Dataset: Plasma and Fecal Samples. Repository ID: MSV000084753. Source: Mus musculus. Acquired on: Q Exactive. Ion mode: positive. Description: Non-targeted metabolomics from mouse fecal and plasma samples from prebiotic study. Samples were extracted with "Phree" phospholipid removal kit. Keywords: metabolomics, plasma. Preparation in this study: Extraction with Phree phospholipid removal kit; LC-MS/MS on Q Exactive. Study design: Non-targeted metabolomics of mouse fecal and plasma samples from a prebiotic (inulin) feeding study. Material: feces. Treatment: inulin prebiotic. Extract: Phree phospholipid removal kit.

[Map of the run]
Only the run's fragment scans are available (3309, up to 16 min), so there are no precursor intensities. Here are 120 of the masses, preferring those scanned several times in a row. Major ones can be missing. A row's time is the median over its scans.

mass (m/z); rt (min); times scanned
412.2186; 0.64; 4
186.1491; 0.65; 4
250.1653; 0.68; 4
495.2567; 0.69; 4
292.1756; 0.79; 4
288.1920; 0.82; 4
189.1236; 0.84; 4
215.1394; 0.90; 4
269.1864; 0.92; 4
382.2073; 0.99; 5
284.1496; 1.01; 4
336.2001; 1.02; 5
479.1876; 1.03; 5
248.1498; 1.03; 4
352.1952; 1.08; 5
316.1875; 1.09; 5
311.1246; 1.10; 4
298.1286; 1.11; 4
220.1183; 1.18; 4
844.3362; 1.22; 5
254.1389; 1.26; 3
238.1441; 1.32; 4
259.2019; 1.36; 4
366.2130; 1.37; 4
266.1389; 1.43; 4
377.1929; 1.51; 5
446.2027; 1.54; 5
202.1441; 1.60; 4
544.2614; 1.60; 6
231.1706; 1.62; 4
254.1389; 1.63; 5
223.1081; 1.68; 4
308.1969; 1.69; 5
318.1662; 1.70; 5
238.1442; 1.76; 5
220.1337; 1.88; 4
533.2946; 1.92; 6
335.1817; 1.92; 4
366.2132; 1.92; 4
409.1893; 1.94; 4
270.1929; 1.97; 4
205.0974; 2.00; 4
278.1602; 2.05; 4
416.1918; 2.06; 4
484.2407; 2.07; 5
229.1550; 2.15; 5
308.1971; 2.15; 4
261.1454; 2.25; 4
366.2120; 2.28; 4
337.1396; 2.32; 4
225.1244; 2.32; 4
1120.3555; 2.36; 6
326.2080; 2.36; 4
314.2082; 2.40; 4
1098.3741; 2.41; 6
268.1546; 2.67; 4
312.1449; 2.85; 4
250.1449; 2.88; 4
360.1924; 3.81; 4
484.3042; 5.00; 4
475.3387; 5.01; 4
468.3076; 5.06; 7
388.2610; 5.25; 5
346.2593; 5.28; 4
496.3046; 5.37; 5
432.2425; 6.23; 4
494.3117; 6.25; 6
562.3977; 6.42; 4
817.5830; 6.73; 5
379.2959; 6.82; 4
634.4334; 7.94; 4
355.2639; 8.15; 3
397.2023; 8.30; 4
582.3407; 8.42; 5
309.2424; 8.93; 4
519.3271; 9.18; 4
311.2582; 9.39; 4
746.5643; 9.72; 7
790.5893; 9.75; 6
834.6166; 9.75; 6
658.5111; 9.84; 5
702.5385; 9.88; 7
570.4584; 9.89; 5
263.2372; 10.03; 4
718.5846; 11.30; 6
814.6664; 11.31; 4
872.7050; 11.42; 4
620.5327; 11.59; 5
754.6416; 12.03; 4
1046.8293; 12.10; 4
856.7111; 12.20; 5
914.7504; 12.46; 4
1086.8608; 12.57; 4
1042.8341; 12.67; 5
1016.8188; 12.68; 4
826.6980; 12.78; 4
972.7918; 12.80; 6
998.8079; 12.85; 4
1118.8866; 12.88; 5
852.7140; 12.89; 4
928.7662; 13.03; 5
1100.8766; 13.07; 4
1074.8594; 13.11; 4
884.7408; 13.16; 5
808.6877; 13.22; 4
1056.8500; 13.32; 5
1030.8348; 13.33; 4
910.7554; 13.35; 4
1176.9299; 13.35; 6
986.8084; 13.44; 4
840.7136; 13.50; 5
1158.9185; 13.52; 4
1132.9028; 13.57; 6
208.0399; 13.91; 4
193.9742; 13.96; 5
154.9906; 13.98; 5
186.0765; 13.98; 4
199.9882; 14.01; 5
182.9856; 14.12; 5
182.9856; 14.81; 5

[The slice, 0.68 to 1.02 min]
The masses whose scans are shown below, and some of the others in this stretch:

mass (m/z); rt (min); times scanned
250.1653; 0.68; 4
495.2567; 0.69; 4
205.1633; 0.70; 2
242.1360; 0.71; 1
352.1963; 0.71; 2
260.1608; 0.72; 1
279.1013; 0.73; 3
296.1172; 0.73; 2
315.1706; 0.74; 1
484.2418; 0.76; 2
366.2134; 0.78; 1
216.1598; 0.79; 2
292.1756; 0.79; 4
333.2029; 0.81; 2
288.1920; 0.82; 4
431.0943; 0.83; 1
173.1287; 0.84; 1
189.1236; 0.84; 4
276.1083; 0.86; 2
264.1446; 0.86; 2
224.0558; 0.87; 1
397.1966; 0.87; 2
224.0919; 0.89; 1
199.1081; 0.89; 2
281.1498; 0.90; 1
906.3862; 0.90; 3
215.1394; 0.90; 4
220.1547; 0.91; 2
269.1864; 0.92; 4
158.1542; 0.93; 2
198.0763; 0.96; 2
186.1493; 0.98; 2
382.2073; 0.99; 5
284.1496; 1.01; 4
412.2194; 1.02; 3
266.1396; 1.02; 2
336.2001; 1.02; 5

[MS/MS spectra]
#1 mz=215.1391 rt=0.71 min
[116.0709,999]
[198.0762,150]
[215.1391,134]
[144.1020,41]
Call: Ion C10H19N2O3+, likely [M+H]+ of C10H18N2O3; structure open. Likely class: Carboxylic acids and derivatives.
Structure candidates for C10H18N2O3 [M+H]+, most likely first: Valylproline, CC(C)C(N)C(=O)N1CCCC1C(=O)O, p=37% | something else, p=63%
Peaks: 215.1391 = C10H19N2O3+ precursor | 144.1020 = C7H14NO2+ | 116.0709 = C5H10NO2+

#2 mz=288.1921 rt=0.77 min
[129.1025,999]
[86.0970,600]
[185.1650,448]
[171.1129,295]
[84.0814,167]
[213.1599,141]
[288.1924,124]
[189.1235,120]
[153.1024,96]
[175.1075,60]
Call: Ion C13H26N3O4+, likely [M+H]+ of C13H25N3O4; structure open.
Structure candidates for C13H25N3O4 [M+H]+, most likely first: CC(=O)NC(CCCCN)C(=O)NC(C(=O)O)C(C)C (in silico), p=19% | something else, p=81%
Peaks: 288.1924 = C13H26N3O4+ precursor | 213.1599 = C11H21N2O2+ | 189.1235 = C8H17N2O3+ | 185.1650 = C10H21N2O+ | 175.1075 = C7H15N2O3+ | 171.1129 = C8H15N2O2+ | 153.1024 = C8H13N2O+ | 129.1025 = C6H13N2O+ | 86.0970 = C5H12N+ | 84.0814 = C5H10N+

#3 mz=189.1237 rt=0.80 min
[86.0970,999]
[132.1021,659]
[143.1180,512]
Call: Composition C8H17N2O3+; not identified further. Likely class: Carboxylic acids and derivatives.
Peaks: 143.1180 = C7H15N2O+ | 132.1021 = C6H14NO2+ | 86.0970 = C5H12N+

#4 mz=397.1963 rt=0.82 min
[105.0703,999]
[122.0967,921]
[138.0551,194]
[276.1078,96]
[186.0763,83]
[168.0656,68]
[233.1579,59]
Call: Tentative composition C19H29N2O7+.
Structure candidates for C19H28N2O7 [M+H]+, most likely first: CC(=O)NC1C(O)OC(CO)C(O)C1OC(C)C(=O)NC(C)c1ccccc1 (in silico), p=12% | something else, p=88%
Peaks: 276.1078 = C11H18NO7+ | 186.0763 = C8H12NO4+ | 168.0656 = C8H10NO3+ | 138.0551 = C7H8NO2+ | 122.0967 = C8H12N+ | 105.0703 = C8H9+

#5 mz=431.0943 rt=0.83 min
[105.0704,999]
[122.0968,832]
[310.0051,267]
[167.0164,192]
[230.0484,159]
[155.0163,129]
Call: Low-mass fragments fit 122.0968 C8H12N+, 105.0704 C8H9+. Formula candidates: C17H23N2O7S2+ 0.18. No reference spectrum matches.

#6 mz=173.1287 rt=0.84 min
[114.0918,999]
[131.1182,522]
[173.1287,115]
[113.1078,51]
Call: Composition C8H17N2O2+; not identified further.
Peaks: 173.1287 = C8H17N2O2+ precursor | 131.1182 = C6H15N2O+ | 114.0918 = C6H12NO+ | 113.1078 = C6H13N2+

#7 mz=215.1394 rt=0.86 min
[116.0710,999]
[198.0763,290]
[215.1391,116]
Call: Ion C10H19N2O3+, likely [M+H]+ of C10H18N2O3; structure open. Likely class: Carboxylic acids and derivatives.
Structure candidates for C10H18N2O3 [M+H]+, most likely first: Valylproline, CC(C)C(N)C(=O)N1CCCC1C(=O)O, p=38% | something else, p=62%
Peaks: 215.1391 = C10H19N2O3+ precursor | 116.0710 = C5H10NO2+

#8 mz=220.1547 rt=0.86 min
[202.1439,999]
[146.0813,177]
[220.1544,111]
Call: Composition C10H22NO4+; not identified further.
Peaks: 220.1544 = C10H22NO4+ precursor | 202.1439 = C10H20NO3+ | 146.0813 = C6H12NO3+

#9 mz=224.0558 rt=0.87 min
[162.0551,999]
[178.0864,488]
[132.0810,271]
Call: Ion C10H10NO5+, likely [M+H]+ of C10H9NO5; structure open.
Structure candidates for C10H9NO5 [M+H]+, most likely first: 2,3-dihydro-3,5-dihydroxy-2-oxo-3-indoleacetic acid, O=C(O)CC1(O)C(=O)Nc2ccc(O)cc21, p=40% | CC1(OC(=O)O)CC2=CC(=O)C(=O)C=C2N1, p=5% | 4,6-dihydroxy-2-oxo-1,3-dihydroquinoline-4-carboxylic acid, O=C1CC(O)(C(=O)O)c2cc(O)ccc2N1, p=4% | something else, p=51%
Peaks: 162.0551 = C9H8NO2+

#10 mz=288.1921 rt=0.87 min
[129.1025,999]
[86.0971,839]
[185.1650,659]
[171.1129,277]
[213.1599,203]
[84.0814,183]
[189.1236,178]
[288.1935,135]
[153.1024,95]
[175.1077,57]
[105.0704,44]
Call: Ion C13H26N3O4+, likely [M+H]+ of C13H25N3O4; structure open.
Structure candidates for C13H25N3O4 [M+H]+, most likely first: CC(=O)NC(CCCCN)C(=O)NC(C(=O)O)C(C)C (in silico), p=19% | something else, p=81%
Peaks: 288.1935 = C13H26N3O4+ precursor | 213.1599 = C11H21N2O2+ | 189.1236 = C8H17N2O3+ | 185.1650 = C10H21N2O+ | 175.1077 = C7H15N2O3+ | 171.1129 = C8H15N2O2+ | 153.1024 = C8H13N2O+ | 129.1025 = C6H13N2O+ | 105.0704 = C8H9+ | 86.0971 = C5H12N+ | 84.0814 = C5H10N+

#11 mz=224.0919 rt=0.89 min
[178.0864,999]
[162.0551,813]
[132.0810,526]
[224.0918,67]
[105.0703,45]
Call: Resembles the [M+H]+ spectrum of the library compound (O=C(O)C(Cc1ccccc1)NCC(O)CO, m/z 240.1230); the precursor differs by -CH4. So [M+H]+ of C11H13NO4. Treat the relationship as a lead only.
Peaks: 224.0918 = C11H14NO4+ precursor | 178.0864 = C10H12NO2+ | 162.0551 = C9H8NO2+ | 132.0810 = C9H10N+ | 105.0703 = C8H9+

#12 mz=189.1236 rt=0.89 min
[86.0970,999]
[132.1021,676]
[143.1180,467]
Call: Ion C8H17N2O3+, likely [M+H]+ of C8H16N2O3; structure open. Likely class: Carboxylic acids and derivatives.
Structure candidates for C8H16N2O3 [M+H]+, most likely first: Gly-Ile, CCC(C)C(NC(=O)CN)C(=O)O, p=16% | Gly-Leu, CC(C)CC(NC(=O)CN)C(=O)O, p=12% | something else, p=72%
Peaks: 143.1180 = C7H15N2O+ | 132.1021 = C6H14NO2+ | 86.0970 = C5H12N+

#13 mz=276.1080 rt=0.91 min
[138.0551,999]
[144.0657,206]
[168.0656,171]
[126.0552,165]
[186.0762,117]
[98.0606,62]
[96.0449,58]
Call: Composition C11H18NO7+; not identified further. Likely class: Organooxygen compounds.
Peaks: 186.0762 = C8H12NO4+ | 168.0656 = C8H10NO3+ | 144.0657 = C6H10NO3+ | 138.0551 = C7H8NO2+ | 126.0552 = C6H8NO2+ | 98.0606 = C5H8NO+ | 96.0449 = C5H6NO+

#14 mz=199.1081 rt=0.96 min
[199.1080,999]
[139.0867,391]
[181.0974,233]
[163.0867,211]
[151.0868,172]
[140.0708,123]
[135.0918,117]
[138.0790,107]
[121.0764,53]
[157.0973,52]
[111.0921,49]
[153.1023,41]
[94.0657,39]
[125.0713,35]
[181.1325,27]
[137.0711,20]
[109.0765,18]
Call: Composition C9H15N2O3+; not identified further.
Peaks: 199.1080 = C9H15N2O3+ precursor | 181.0974 = C9H13N2O2+ | 163.0867 = C9H11N2O+ | 157.0973 = C7H13N2O2+ | 153.1023 = C8H13N2O+ | 151.0868 = C8H11N2O+ | 140.0708 = C7H10NO2+ | 139.0867 = C7H11N2O+ | 138.0790 = C7H10N2O+• | 137.0711 = C7H9N2O+ | 135.0918 = C8H11N2+ | 125.0713 = C6H9N2O+ | 121.0764 = C7H9N2+ | 111.0921 = C6H11N2+ | 109.0765 = C6H9N2+ | 94.0657 = C6H8N+

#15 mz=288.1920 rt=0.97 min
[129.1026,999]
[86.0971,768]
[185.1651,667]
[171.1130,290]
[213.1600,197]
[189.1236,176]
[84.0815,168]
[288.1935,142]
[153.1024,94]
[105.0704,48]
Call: Ion C13H26N3O4+, likely [M+H]+ of C13H25N3O4; structure open.
Structure candidates for C13H25N3O4 [M+H]+, most likely first: CC(=O)NC(CCCCN)C(=O)NC(C(=O)O)C(C)C (in silico), p=19% | something else, p=81%
Peaks: 288.1935 = C13H26N3O4+ precursor | 213.1600 = C11H21N2O2+ | 189.1236 = C8H17N2O3+ | 185.1651 = C10H21N2O+ | 171.1130 = C8H15N2O2+ | 153.1024 = C8H13N2O+ | 129.1026 = C6H13N2O+ | 105.0704 = C8H9+ | 86.0971 = C5H12N+ | 84.0815 = C5H10N+

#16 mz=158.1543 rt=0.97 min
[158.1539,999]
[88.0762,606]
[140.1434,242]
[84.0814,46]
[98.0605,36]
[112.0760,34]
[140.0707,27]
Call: Ion C9H20NO+, likely [M+H]+ of C9H19NO; structure open.
Structure candidates for C9H19NO [M+H]+, most likely first: N-pentylbutanamide, CCCCCNC(=O)CCC, p=10% | something else, p=90%
Peaks: 158.1539 = C9H20NO+ precursor | 140.1434 = C9H18N+ | 88.0762 = C4H10NO+ | 84.0814 = C5H10N+

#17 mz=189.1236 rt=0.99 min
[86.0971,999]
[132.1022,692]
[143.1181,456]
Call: Composition C8H17N2O3+; not identified further. Likely class: Carboxylic acids and derivatives.
Peaks: 143.1181 = C7H15N2O+ | 132.1022 = C6H14NO2+ | 86.0971 = C5H12N+

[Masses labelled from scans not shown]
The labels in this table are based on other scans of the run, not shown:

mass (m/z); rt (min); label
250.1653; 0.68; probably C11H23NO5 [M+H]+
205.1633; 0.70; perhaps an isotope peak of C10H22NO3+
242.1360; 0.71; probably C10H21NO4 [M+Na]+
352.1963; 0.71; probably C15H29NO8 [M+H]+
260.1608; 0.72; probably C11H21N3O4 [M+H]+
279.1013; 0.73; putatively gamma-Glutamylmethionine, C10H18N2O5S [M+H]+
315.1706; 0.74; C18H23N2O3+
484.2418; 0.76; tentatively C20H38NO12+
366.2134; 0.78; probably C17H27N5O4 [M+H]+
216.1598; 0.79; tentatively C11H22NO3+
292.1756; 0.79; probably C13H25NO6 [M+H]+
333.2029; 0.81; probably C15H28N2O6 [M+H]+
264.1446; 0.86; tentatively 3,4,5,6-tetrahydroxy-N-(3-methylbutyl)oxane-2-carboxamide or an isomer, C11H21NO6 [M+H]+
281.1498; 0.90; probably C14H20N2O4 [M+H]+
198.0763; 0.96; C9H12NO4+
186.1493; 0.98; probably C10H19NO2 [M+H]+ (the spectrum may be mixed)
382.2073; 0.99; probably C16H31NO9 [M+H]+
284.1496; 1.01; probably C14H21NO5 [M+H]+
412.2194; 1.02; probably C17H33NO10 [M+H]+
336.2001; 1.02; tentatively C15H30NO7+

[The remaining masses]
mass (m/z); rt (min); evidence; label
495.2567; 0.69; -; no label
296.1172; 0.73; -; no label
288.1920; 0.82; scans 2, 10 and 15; probably C13H25N3O4 [M+H]+
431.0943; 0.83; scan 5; no label
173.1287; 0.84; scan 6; C8H17N2O2+
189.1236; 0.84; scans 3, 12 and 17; probably C8H16N2O3 [M+H]+
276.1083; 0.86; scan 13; C11H18NO7+
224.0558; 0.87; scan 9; probably C10H9NO5 [M+H]+
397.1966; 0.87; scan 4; tentatively C19H29N2O7+
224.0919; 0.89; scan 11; probably C11H13NO4 [M+H]+
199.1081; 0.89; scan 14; C9H15N2O3+
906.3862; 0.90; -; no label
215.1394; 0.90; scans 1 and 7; probably C10H18N2O3 [M+H]+
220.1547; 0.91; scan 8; C10H22NO4+
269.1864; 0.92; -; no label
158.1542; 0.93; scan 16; probably C9H19NO [M+H]+
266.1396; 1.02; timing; probably [M+H-H2O]+ of the molecule that gives 284.1496 (C14H21NO5)

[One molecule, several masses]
- At 1.01 min, 2 masses probably come from one molecule, C14H21NO5: 284.1496 [M+H]+ and 266.1396 [M+H-H2O]+.